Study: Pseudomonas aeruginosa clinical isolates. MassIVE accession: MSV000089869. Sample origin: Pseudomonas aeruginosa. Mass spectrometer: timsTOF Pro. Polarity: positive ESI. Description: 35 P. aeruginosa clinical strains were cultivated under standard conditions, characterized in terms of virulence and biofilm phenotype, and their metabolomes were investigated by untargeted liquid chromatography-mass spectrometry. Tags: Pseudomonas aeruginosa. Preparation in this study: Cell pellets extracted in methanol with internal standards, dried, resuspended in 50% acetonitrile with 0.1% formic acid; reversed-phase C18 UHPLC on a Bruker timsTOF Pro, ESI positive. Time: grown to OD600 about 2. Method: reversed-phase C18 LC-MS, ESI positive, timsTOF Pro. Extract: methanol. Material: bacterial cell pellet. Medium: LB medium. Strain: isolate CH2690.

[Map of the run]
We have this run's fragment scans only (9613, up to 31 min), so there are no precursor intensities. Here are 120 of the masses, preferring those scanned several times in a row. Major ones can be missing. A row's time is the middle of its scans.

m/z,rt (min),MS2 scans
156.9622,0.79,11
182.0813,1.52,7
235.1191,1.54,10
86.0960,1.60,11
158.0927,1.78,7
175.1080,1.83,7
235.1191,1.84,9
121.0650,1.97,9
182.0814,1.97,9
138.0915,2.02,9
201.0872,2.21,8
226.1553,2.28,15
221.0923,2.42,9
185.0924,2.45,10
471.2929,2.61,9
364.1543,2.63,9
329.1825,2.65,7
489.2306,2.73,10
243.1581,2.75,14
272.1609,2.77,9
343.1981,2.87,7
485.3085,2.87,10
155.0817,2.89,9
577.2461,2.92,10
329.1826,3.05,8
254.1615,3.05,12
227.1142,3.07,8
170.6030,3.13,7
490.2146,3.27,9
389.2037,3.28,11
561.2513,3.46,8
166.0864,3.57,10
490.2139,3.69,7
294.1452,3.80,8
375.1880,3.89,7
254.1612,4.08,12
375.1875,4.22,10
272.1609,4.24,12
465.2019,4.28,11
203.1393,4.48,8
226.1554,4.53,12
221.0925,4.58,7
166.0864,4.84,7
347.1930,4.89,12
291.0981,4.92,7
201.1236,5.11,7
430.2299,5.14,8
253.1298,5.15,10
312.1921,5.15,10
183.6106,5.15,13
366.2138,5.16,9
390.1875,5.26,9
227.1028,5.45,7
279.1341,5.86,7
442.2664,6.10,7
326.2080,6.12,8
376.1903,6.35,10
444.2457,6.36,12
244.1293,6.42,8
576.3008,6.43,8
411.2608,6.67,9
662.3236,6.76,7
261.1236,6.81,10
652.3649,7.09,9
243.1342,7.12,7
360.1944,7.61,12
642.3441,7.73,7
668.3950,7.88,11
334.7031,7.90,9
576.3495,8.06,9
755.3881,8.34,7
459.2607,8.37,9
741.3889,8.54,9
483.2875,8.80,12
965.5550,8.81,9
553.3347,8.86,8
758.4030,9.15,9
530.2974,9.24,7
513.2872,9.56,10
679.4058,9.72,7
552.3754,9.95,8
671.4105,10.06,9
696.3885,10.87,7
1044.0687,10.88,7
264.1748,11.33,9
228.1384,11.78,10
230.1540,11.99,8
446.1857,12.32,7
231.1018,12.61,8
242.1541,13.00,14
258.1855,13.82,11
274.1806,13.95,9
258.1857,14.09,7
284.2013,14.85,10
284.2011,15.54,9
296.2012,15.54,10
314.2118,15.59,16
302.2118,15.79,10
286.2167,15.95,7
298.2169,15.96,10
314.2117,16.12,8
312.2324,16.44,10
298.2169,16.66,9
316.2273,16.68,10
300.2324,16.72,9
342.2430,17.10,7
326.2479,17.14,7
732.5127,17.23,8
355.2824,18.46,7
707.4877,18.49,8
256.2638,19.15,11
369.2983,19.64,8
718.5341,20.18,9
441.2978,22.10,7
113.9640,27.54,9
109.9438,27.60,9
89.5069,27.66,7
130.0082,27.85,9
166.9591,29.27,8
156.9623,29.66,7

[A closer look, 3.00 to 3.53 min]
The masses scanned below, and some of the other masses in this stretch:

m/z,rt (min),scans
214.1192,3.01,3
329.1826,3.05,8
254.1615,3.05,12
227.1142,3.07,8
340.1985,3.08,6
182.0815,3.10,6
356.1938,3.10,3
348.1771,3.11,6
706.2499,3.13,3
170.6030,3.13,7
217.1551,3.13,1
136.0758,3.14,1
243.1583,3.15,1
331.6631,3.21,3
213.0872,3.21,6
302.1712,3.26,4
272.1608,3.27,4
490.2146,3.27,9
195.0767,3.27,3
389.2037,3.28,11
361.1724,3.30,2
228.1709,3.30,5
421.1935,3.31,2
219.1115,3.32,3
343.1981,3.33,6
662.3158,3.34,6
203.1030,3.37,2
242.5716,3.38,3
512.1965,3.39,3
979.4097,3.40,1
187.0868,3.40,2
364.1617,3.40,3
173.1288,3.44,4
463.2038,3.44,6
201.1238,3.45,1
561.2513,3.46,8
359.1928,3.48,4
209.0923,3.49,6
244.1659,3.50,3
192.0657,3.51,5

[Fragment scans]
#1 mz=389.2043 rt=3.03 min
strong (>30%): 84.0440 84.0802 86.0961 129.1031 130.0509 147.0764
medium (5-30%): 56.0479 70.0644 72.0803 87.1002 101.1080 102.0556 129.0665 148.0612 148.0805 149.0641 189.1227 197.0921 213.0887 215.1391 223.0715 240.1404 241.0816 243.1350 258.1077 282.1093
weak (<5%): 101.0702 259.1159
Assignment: C16H29N4O7+; most likely C16H28N4O7 as [M+H]+. No structure assigned. (p = 0.92).
Peak formulas, by exact mass:
- 70.0644: C4H8N+
- 72.0803: C4H10N+
- 84.0440: C4H6NO+
- 84.0802: C5H10N+
- 86.0961: C5H12N+
- 101.0702: C4H9N2O+
- 101.1080: C5H13N2+
- 102.0556: C4H8NO2+
- 129.0665: C5H9N2O2+
- 129.1031: C6H13N2O+
- 130.0509: C5H8NO3+
- 147.0764: C5H11N2O3+
- 148.0612: C5H10NO4+
- 189.1227: C8H17N2O3+
- 197.0921: C9H13N2O3+ (C7H16N2O4 lost)
- 215.1391: C10H19N2O3+ (C6H10N2O4 lost)
- 241.0816: C10H13N2O5+ (C6H16N2O2 lost)
- 243.1350: C11H19N2O4+ (C5H10N2O3 lost)
- 258.1077: C10H16N3O5+ (C6H13NO2 lost)

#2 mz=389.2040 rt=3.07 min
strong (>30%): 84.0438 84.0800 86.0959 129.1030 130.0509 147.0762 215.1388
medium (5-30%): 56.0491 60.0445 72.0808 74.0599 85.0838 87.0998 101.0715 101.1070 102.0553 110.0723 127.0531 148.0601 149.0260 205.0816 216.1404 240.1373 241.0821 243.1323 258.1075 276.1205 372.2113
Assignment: C16H29N4O7+; most likely C16H28N4O7 as [M+H]+. No structure assigned. (p = 0.93).
Possible structures for C16H28N4O7 [M+H]+ (probability):
- Leu-Glu-Gln, CC(C)CC(N)C(=O)NC(CCC(=O)O)C(=O)NC(CCC(N)=O)C(=O)O: 8%
- Ile-Glu-Gln, CCC(C)C(N)C(=O)NC(CCC(=O)O)C(=O)NC(CCC(N)=O)C(=O)O: 6%
- other: 86%
Peak formulas, by exact mass:
- 56.0491: C3H6N+
- 60.0445: C2H6NO+
- 72.0808: C4H10N+
- 74.0599: C3H8NO+
- 84.0438: C4H6NO+
- 84.0800: C5H10N+
- 86.0959: C5H12N+
- 101.0715: C4H9N2O+
- 101.1070: C5H13N2+
- 102.0553: C4H8NO2+
- 129.1030: C6H13N2O+
- 130.0509: C5H8NO3+
- 147.0762: C5H11N2O3+
- 148.0601: C5H10NO4+
- 205.0816: C7H13N2O5+ (C9H16N2O2 lost)
- 215.1388: C10H19N2O3+ (C6H10N2O4 lost)
- 240.1373: C14H16N4+•
- 241.0821: C10H13N2O5+ (C6H16N2O2 lost)

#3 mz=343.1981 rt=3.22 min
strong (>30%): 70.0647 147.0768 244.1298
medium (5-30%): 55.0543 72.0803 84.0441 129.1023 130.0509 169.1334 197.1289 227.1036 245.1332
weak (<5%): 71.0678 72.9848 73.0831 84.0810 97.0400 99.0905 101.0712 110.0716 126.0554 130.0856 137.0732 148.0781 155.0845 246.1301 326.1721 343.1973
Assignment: Ion formula C15H27N4O5+; adduct and structure open. (p = 1.00). Class: Carboxylic acids and derivatives.
Peak formulas, by exact mass:
- 55.0543: C4H7+
- 70.0647: C4H8N+
- 72.0803: C4H10N+
- 84.0441: C4H6NO+
- 84.0810: C5H10N+
- 129.1023: C6H13N2O+
- 130.0509: C5H8NO3+
- 147.0768: C5H11N2O3+ (C10H16N2O2 lost)
- 169.1334: C9H17N2O+ (C6H10N2O4 lost)
- 197.1289: C10H17N2O2+ (C5H10N2O3 lost)
- 227.1036: C10H15N2O4+ (C5H12N2O lost)
- 244.1298: C10H18N3O4+ (C5H9NO lost)
- 343.1973: C15H27N4O5+ (precursor)

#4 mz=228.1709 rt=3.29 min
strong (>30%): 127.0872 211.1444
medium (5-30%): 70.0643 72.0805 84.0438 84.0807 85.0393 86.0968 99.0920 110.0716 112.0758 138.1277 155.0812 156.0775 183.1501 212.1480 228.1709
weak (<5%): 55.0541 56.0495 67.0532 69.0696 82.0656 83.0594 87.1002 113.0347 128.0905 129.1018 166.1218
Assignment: C11H22N3O2+; most likely C11H21N3O2 as [M+H]+. No structure assigned. (p = 0.82).
Possible structures for C11H21N3O2 [M+H]+ (probability):
- CC(C)CC1NC(=O)C(CCCN)NC1=O (in silico): 10%
- 3-(4-aminobutyl)-6-propan-2-ylpiperazine-2,5-dione, CC(C)C1NC(=O)C(CCCCN)NC1=O (in silico): 4%
- other: 86%
Peak formulas, by exact mass:
- 70.0643: C4H8N+ (C7H14N2O2 lost)
- 72.0805: C4H10N+ (C7H12N2O2 lost)
- 82.0656: C5H8N+ (C6H14N2O2 lost)
- 84.0438: C4H6NO+ (C7H16N2O lost)
- 84.0807: C5H10N+ (C6H12N2O2 lost)
- 85.0393: C3H5N2O+ (C8H17NO lost)
- 86.0968: C5H12N+ (C6H10N2O2 lost)
- 99.0920: C5H11N2+ (C6H11NO2 lost)
- 110.0716: C5H8N3+ (C6H14O2 lost)
- 112.0758: C6H10NO+ (C5H12N2O lost)
- 127.0872: C6H11N2O+ (C5H11NO lost)
- 129.1018: C6H13N2O+ (C5H9NO lost)
- 138.1277: C9H16N+ (C2H6N2O2 lost)
- 155.0812: C7H11N2O2+ (C4H11N lost)
- 156.0775: C6H10N3O2+ (C5H12 lost)
- 183.1501: C10H19N2O+ (CH3NO lost)
- 211.1444: C11H19N2O2+ (NH3 lost)
- 228.1709: C11H22N3O2+ (precursor)

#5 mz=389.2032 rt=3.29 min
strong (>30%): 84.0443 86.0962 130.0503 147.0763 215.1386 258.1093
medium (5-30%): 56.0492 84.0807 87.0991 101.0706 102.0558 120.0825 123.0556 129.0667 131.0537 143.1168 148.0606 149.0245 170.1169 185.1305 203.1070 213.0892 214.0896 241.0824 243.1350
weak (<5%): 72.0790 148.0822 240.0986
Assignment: C16H29N4O7+; most likely C16H28N4O7 as [M+H]+. No structure assigned. (p = 0.97).
Possible structures for C16H28N4O7 [M+H]+ (probability):
- Leu-Glu-Gln, CC(C)CC(N)C(=O)NC(CCC(=O)O)C(=O)NC(CCC(N)=O)C(=O)O: 8%
- Ile-Glu-Gln, CCC(C)C(N)C(=O)NC(CCC(=O)O)C(=O)NC(CCC(N)=O)C(=O)O: 6%
- other: 86%
Peak formulas, by exact mass:
- 56.0492: C3H6N+
- 84.0443: C4H6NO+
- 84.0807: C5H10N+
- 86.0962: C5H12N+
- 101.0706: C4H9N2O+
- 102.0558: C4H8NO2+
- 123.0556: C6H7N2O+
- 129.0667: C5H9N2O2+
- 130.0503: C5H8NO3+
- 147.0763: C5H11N2O3+
- 148.0606: C5H10NO4+
- 170.1169: C9H16NO2+
- 203.1070: C13H15O2+
- 215.1386: C10H19N2O3+ (C6H10N2O4 lost)
- 240.0986: C10H14N3O4+ (C6H15NO3 lost)
- 241.0824: C10H13N2O5+ (C6H16N2O2 lost)
- 243.1350: C11H19N2O4+ (C5H10N2O3 lost)
- 258.1093: C10H16N3O5+ (C6H13NO2 lost)

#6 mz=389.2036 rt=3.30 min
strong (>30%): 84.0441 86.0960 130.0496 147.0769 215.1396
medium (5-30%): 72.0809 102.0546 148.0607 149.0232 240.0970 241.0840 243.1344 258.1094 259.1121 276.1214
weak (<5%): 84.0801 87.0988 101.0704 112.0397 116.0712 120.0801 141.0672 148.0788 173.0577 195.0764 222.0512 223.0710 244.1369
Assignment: C16H29N4O7+; most likely C16H28N4O7 as [M+H]+. No structure assigned. (p = 0.98).
Possible structures for C16H28N4O7 [M+H]+ (probability):
- Leu-Glu-Gln, CC(C)CC(N)C(=O)NC(CCC(=O)O)C(=O)NC(CCC(N)=O)C(=O)O: 9%
- Ile-Glu-Gln, CCC(C)C(N)C(=O)NC(CCC(=O)O)C(=O)NC(CCC(N)=O)C(=O)O: 6%
- other: 85%
Peak formulas, by exact mass:
- 72.0809: C4H10N+
- 84.0441: C4H6NO+
- 84.0801: C5H10N+
- 86.0960: C5H12N+
- 101.0704: C4H9N2O+
- 102.0546: C4H8NO2+
- 130.0496: C5H8NO3+
- 147.0769: C5H11N2O3+
- 148.0607: C5H10NO4+
- 149.0232: C8H5O3+
- 215.1396: C10H19N2O3+ (C6H10N2O4 lost)
- 241.0840: C13H11N3O2+•
- 243.1344: C11H19N2O4+ (C5H10N2O3 lost)
- 258.1094: C10H16N3O5+ (C6H13NO2 lost)

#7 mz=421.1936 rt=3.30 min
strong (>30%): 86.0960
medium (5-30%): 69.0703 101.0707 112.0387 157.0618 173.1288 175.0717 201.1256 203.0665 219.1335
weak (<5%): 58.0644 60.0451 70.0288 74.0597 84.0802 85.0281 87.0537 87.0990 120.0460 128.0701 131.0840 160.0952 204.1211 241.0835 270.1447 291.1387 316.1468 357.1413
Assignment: C16H29N4O9+; most likely C16H28N4O9 as [M+H]+. No structure assigned. (p = 0.96). Class: Polypeptides.
Possible structures for C16H28N4O9 [M+H]+ (probability):
- CCC(C)C(NC(=O)C(CO)NC(=O)C(N)CC(=O)O)C(=O)NC(CO)C(=O)O (in silico): 6%
- CCC(C)C(NC(=O)C(CC(=O)O)NC(=O)C(N)CO)C(=O)NC(CO)C(=O)O (in silico): 4%
- other: 90%
Peak formulas, by exact mass:
- 69.0703: C5H9+
- 74.0597: C3H8NO+
- 86.0960: C5H12N+
- 101.0707: C4H9N2O+
- 112.0387: C5H6NO2+
- 157.0618: C6H9N2O3+
- 173.1288: C8H17N2O2+
- 175.0717: C6H11N2O4+
- 203.0665: C7H11N2O5+
- 219.1335: C9H19N2O4+

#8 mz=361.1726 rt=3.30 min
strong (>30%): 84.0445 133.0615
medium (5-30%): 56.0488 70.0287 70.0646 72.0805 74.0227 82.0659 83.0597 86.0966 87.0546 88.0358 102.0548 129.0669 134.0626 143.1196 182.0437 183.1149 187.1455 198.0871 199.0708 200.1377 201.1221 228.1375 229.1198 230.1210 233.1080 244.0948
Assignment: C14H25N4O7+; most likely C14H24N4O7 as [M+H]+. No structure assigned. (p = 0.95).
Peak formulas, by exact mass:
- 56.0488: C3H6N+
- 70.0287: C3H4NO+
- 70.0646: C4H8N+
- 72.0805: C4H10N+
- 82.0659: C5H8N+
- 83.0597: C4H7N2+
- 84.0445: C4H6NO+
- 86.0966: C5H12N+
- 87.0546: C3H7N2O+
- 102.0548: C4H8NO2+
- 129.0669: C5H9N2O2+
- 133.0615: C4H9N2O3+
- 198.0871: C8H12N3O3+ (C6H13NO4 lost)
- 199.0708: C8H11N2O4+ (C6H14N2O3 lost)

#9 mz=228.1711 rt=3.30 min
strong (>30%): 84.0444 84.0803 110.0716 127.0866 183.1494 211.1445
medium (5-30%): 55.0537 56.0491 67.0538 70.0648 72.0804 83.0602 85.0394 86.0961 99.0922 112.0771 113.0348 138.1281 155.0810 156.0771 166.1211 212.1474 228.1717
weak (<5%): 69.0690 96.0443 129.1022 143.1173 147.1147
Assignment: C11H22N3O2+; most likely C11H21N3O2 as [M+H]+. No structure assigned. (p = 0.81).
Possible structures for C11H21N3O2 [M+H]+ (probability):
- CC(C)CC1NC(=O)C(CCCN)NC1=O (in silico): 10%
- 3-(4-aminobutyl)-6-propan-2-ylpiperazine-2,5-dione, CC(C)C1NC(=O)C(CCCCN)NC1=O (in silico): 4%
- other: 86%
Peak formulas, by exact mass:
- 55.0537: C4H7+ (C7H15N3O2 lost)
- 56.0491: C3H6N+ (C8H16N2O2 lost)
- 67.0538: C5H7+ (C6H15N3O2 lost)
- 69.0690: C5H9+ (C6H13N3O2 lost)
- 70.0648: C4H8N+ (C7H14N2O2 lost)
- 72.0804: C4H10N+ (C7H12N2O2 lost)
- 83.0602: C4H7N2+ (C7H15NO2 lost)
- 84.0444: C4H6NO+ (C7H16N2O lost)
- 84.0803: C5H10N+ (C6H12N2O2 lost)
- 85.0394: C3H5N2O+ (C8H17NO lost)
- 86.0961: C5H12N+ (C6H10N2O2 lost)
- 96.0443: C5H6NO+ (C6H16N2O lost)
- 99.0922: C5H11N2+ (C6H11NO2 lost)
- 110.0716: C5H8N3+ (C6H14O2 lost)
- 113.0348: C4H5N2O2+ (C7H17N lost)
- 127.0866: C6H11N2O+ (C5H11NO lost)
- 138.1281: C9H16N+ (C2H6N2O2 lost)
- 143.1173: C7H15N2O+ (C4H7NO lost)
- 155.0810: C7H11N2O2+ (C4H11N lost)
- 156.0771: C6H10N3O2+ (C5H12 lost)
- 183.1494: C10H19N2O+ (CH3NO lost)
- 211.1445: C11H19N2O2+ (NH3 lost)
- 228.1717: C11H22N3O2+ (precursor)

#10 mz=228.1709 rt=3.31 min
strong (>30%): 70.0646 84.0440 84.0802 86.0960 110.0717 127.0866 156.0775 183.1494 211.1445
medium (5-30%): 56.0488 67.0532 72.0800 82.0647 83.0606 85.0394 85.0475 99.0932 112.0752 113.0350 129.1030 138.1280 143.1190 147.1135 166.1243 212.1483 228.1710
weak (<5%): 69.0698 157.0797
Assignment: C11H22N3O2+; most likely C11H21N3O2 as [M+H]+. No structure assigned. (p = 0.81).
Possible structures for C11H21N3O2 [M+H]+ (probability):
- CC(C)CC1NC(=O)C(CCCN)NC1=O (in silico): 10%
- 3-(4-aminobutyl)-6-propan-2-ylpiperazine-2,5-dione, CC(C)C1NC(=O)C(CCCCN)NC1=O (in silico): 4%
- other: 86%
Peak formulas, by exact mass:
- 56.0488: C3H6N+ (C8H16N2O2 lost)
- 69.0698: C5H9+ (C6H13N3O2 lost)
- 70.0646: C4H8N+ (C7H14N2O2 lost)
- 72.0800: C4H10N+ (C7H12N2O2 lost)
- 82.0647: C5H8N+ (C6H14N2O2 lost)
- 83.0606: C4H7N2+ (C7H15NO2 lost)
- 84.0440: C4H6NO+ (C7H16N2O lost)
- 84.0802: C5H10N+ (C6H12N2O2 lost)
- 85.0394: C3H5N2O+ (C8H17NO lost)
- 86.0960: C5H12N+ (C6H10N2O2 lost)
- 110.0717: C5H8N3+ (C6H14O2 lost)
- 113.0350: C4H5N2O2+ (C7H17N lost)
- 127.0866: C6H11N2O+ (C5H11NO lost)
- 129.1030: C6H13N2O+ (C5H9NO lost)
- 138.1280: C9H16N+ (C2H6N2O2 lost)
- 143.1190: C7H15N2O+ (C4H7NO lost)
- 147.1135: C6H15N2O2+ (C5H7N lost)
- 156.0775: C6H10N3O2+ (C5H12 lost)
- 183.1494: C10H19N2O+ (CH3NO lost)
- 211.1445: C11H19N2O2+ (NH3 lost)
- 228.1710: C11H22N3O2+ (precursor)

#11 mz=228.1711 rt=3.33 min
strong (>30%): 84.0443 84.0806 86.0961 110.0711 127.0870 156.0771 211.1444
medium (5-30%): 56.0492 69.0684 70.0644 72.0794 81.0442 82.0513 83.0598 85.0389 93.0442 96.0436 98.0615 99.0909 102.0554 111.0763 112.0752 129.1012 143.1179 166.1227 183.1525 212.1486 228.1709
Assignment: C11H22N3O2+; most likely C11H21N3O2 as [M+H]+. No structure assigned. (p = 0.79).
Possible structures for C11H21N3O2 [M+H]+ (probability):
- CC(C)CC1NC(=O)C(CCCN)NC1=O (in silico): 10%
- 3-(4-aminobutyl)-6-propan-2-ylpiperazine-2,5-dione, CC(C)C1NC(=O)C(CCCCN)NC1=O (in silico): 4%
- other: 86%
Peak formulas, by exact mass:
- 56.0492: C3H6N+ (C8H16N2O2 lost)
- 70.0644: C4H8N+ (C7H14N2O2 lost)
- 81.0442: C4H5N2+ (C7H17NO2 lost)
- 83.0598: C4H7N2+ (C7H15NO2 lost)
- 84.0443: C4H6NO+ (C7H16N2O lost)
- 84.0806: C5H10N+ (C6H12N2O2 lost)
- 85.0389: C3H5N2O+ (C8H17NO lost)
- 86.0961: C5H12N+ (C6H10N2O2 lost)
- 93.0442: C5H5N2+
- 96.0436: C5H6NO+ (C6H16N2O lost)
- 99.0909: C5H11N2+ (C6H11NO2 lost)
- 102.0554: C4H8NO2+ (C7H14N2 lost)
- 110.0711: C5H8N3+ (C6H14O2 lost)
- 127.0870: C6H11N2O+ (C5H11NO lost)
- 143.1179: C7H15N2O+ (C4H7NO lost)
- 156.0771: C6H10N3O2+ (C5H12 lost)
- 166.1227: C10H16NO+ (CH6N2O lost)
- 211.1444: C11H19N2O2+ (NH3 lost)
- 228.1709: C11H22N3O2+ (precursor)

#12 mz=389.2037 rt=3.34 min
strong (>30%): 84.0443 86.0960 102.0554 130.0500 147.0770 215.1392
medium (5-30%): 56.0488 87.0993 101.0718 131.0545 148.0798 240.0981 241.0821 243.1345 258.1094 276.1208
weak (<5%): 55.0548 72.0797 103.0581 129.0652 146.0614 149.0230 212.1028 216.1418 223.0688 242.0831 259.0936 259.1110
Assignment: C16H29N4O7+; most likely C16H28N4O7 as [M+H]+. No structure assigned. (p = 1.00).
Possible structures for C16H28N4O7 [M+H]+ (probability):
- Leu-Glu-Gln, CC(C)CC(N)C(=O)NC(CCC(=O)O)C(=O)NC(CCC(N)=O)C(=O)O: 9%
- Ile-Glu-Gln, CCC(C)C(N)C(=O)NC(CCC(=O)O)C(=O)NC(CCC(N)=O)C(=O)O: 6%
- other: 85%
Peak formulas, by exact mass:
- 56.0488: C3H6N+
- 84.0443: C4H6NO+
- 86.0960: C5H12N+
- 101.0718: C4H9N2O+
- 102.0554: C4H8NO2+
- 130.0500: C5H8NO3+
- 147.0770: C5H11N2O3+
- 149.0230: C8H5O3+
- 215.1392: C10H19N2O3+ (C6H10N2O4 lost)
- 240.0981: C10H14N3O4+ (C6H15NO3 lost)
- 241.0821: C10H13N2O5+ (C6H16N2O2 lost)
- 243.1345: C11H19N2O4+ (C5H10N2O3 lost)
- 258.1094: C10H16N3O5+ (C6H13NO2 lost)

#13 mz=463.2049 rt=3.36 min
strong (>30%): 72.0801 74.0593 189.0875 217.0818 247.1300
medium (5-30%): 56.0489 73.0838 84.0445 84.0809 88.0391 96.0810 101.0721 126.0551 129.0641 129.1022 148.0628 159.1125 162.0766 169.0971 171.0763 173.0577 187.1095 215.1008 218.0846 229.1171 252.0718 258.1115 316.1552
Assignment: C18H31N4O10+; most likely C18H30N4O10 as [M+H]+. No structure assigned. (p = 0.90). Class: Polypeptides.
Peak formulas, by exact mass:
- 56.0489: C3H6N+
- 72.0801: C4H10N+
- 74.0593: C3H8NO+
- 84.0445: C4H6NO+
- 84.0809: C5H10N+
- 88.0391: C3H6NO2+
- 96.0810: C6H10N+
- 126.0551: C6H8NO2+
- 129.1022: C6H13N2O+
- 148.0628: C8H8N2O+•
- 159.1125: C7H15N2O2+
- 162.0766: C6H12NO4+
- 169.0971: C8H13N2O2+
- 171.0763: C7H11N2O3+
- 189.0875: C7H13N2O4+
- 217.0818: C8H13N2O5+
- 247.1300: C10H19N2O5+
- 252.0718: C8H14NO8+

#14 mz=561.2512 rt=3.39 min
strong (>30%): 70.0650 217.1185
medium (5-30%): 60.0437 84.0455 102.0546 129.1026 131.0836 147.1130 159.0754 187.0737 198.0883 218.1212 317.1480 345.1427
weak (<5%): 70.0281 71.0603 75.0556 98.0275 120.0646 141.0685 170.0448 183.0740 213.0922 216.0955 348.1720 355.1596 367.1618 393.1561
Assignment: C22H37N6O11+; most likely C22H36N6O11 as [M+H]+. No structure assigned. (p = 0.94).
Peak formulas, by exact mass:
- 60.0437: C2H6NO+
- 70.0650: C4H8N+
- 102.0546: C4H8NO2+
- 129.1026: C6H13N2O+
- 147.1130: C6H15N2O2+
- 170.0448: C7H8NO4+
- 187.0737: C8H7N6+
- 198.0883: C8H12N3O3+
- 217.1185: C9H17N2O4+

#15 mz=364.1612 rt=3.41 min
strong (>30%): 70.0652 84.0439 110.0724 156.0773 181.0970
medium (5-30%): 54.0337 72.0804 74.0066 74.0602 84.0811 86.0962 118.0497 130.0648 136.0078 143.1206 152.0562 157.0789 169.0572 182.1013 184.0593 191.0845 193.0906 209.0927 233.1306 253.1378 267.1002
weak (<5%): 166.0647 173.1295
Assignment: C16H22N5O5+; most likely C16H21N5O5 as [M+H]+. No structure assigned. (p = 0.86).
Possible structures (probability):
- O=C1CCC(C(=O)N2CCCC2C(=O)NC(Cc2cnc[nH]2)C(=O)O)N1 as [M+H]+ (in silico): 17%
- NC(CCC(=O)O)C(=O)N1CCCC1C(=O)NC(Cc1cnc[nH]1)C(=O)O as [M+H-H2O]+: 8%
- O=C1CCC(C(=O)NC(CC2C=NC=N2)C(=O)N2CCCC2C(=O)O)N1 as [M+H]+: 3%
- other: 72%
Peak formulas, by exact mass:
- 54.0337: C3H4N+
- 70.0652: C4H8N+
- 72.0804: C4H10N+
- 74.0602: C3H8NO+
- 84.0439: C4H6NO+
- 84.0811: C5H10N+
- 86.0962: C5H12N+
- 118.0497: C4H8NO3+
- 130.0648: C9H8N+
- 156.0773: C6H10N3O2+
- 166.0647: C12H8N+ (C4H14N4O5 lost)
- 173.1295: C8H17N2O2+ (C8H5N3O3 lost)
- 181.0970: C9H13N2O2+ (C7H9N3O3 lost)
- 209.0927: C10H13N2O3+ (C6H9N3O2 lost)

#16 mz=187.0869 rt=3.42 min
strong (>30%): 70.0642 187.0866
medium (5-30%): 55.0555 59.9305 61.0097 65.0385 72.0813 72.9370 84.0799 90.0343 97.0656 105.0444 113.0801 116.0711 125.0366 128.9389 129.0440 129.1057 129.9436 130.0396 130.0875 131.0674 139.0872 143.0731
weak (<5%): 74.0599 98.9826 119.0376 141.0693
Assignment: Best ion formula, uncertain: C11H11N2O+. This scan alone may not settle the call.

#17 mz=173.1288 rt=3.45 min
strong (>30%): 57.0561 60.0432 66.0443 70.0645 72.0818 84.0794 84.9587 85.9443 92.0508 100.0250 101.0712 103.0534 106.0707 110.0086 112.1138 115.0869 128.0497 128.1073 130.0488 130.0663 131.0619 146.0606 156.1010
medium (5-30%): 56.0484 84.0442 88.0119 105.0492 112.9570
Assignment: Best ion formula, uncertain: C8H17N2O2+. Possibly formed in the source.

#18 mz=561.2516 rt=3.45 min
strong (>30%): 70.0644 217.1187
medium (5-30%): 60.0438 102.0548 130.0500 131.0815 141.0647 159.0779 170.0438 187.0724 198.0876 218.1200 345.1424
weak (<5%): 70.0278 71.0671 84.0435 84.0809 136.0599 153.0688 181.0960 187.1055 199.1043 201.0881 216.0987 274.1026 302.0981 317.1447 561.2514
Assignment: C22H37N6O11+; most likely C22H36N6O11 as [M+H]+. No structure assigned. (p = 0.97).
Peak formulas, by exact mass:
- 60.0438: C2H6NO+
- 70.0644: C4H8N+
- 102.0548: C4H8NO2+
- 130.0500: C5H8NO3+
- 131.0815: C5H11N2O2+
- 198.0876: C8H12N3O3+
- 216.0987: C8H14N3O4+
- 217.1187: C9H17N2O4+
- 561.2514: C22H37N6O11+ (precursor)

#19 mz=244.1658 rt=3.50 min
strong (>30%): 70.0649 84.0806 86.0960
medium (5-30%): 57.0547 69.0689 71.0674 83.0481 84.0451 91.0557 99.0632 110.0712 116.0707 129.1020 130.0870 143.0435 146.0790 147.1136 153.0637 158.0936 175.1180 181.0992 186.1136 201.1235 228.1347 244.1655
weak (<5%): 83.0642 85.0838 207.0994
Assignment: C11H22N3O3+; most likely C11H21N3O3 as [M+H]+. No structure assigned. (p = 0.89).
Possible structures for C11H21N3O3 [M+H]+ (probability):
- Lysylproline, NCCCCC(N)C(=O)N1CCCC1C(=O)O: 6%
- prolyllysine, NCCCCC(NC(=O)C1CCCN1)C(=O)O: 5%
- other: 89%
Peak formulas, by exact mass:
- 70.0649: C4H8N+ (C7H14N2O3 lost)
- 84.0451: C4H6NO+ (C7H16N2O2 lost)
- 84.0806: C5H10N+ (C6H12N2O3 lost)
- 86.0960: C5H12N+ (C6H10N2O3 lost)
- 110.0712: C5H8N3+ (C6H14O3 lost)
- 116.0707: C5H10NO2+ (C6H12N2O lost)
- 129.1020: C6H13N2O+ (C5H9NO2 lost)
- 130.0870: C6H12NO2+ (C5H10N2O lost)
- 147.1136: C6H15N2O2+ (C5H7NO lost)
- 186.1136: C9H16NO3+ (C2H6N2 lost)
- 201.1235: C9H17N2O3+ (C2H5N lost)
- 228.1347: C10H18N3O3+ (CH4 lost)
- 244.1655: C11H22N3O3+ (precursor)

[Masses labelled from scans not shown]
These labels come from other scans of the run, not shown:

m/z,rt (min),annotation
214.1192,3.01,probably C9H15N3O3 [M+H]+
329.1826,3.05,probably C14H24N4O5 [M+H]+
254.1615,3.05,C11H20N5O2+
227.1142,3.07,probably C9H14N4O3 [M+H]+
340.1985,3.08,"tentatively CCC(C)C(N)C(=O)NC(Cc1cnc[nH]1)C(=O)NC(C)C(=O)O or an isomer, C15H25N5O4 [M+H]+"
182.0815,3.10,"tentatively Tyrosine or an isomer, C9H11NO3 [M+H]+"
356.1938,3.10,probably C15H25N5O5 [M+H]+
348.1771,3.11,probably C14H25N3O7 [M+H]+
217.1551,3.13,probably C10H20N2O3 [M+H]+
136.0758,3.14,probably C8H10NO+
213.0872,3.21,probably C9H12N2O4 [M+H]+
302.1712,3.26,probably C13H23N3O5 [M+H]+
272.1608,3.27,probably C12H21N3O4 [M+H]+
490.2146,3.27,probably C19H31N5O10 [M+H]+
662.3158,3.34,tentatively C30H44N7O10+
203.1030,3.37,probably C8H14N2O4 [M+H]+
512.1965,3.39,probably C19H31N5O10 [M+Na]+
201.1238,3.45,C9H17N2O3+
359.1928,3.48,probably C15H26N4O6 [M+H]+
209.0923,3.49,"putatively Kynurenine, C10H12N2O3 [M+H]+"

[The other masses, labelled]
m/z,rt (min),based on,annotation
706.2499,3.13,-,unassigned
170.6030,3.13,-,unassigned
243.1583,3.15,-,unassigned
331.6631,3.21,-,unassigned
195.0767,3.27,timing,probably [M+H-H2O]+ of the molecule that gives 213.0872 (C9H12N2O4)
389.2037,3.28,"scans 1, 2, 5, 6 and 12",probably C16H28N4O7 [M+H]+
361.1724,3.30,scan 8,probably C14H24N4O7 [M+H]+
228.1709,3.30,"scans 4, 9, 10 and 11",probably C11H21N3O2 [M+H]+
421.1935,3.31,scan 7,probably C16H28N4O9 [M+H]+
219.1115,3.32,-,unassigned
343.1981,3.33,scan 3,C15H27N4O5+
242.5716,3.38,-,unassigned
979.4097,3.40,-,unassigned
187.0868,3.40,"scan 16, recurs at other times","tentatively C11H11N2O+ (perhaps background, or a peak's tail)"
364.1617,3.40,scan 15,probably C16H21N5O5 [M+H]+
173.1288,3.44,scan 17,tentatively C8H17N2O2+
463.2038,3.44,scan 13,probably C18H30N4O10 [M+H]+
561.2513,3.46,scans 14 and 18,probably C22H36N6O11 [M+H]+
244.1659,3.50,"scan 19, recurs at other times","probably C11H21N3O3 [M+H]+ (perhaps background, or a peak's tail)"
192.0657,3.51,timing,probably [M+H-NH3]+ of the molecule that gives 209.0923 (putatively Kynurenine)

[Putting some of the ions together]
- At 3.21 min, 2 masses probably come from one molecule, C9H12N2O4: 213.0872 [M+H]+ and 195.0767 [M+H-H2O]+.
- At 3.49 min, 2 masses probably come from one molecule, putatively Kynurenine (C10H12N2O3): 209.0923 [M+H]+ and 192.0657 [M+H-NH3]+.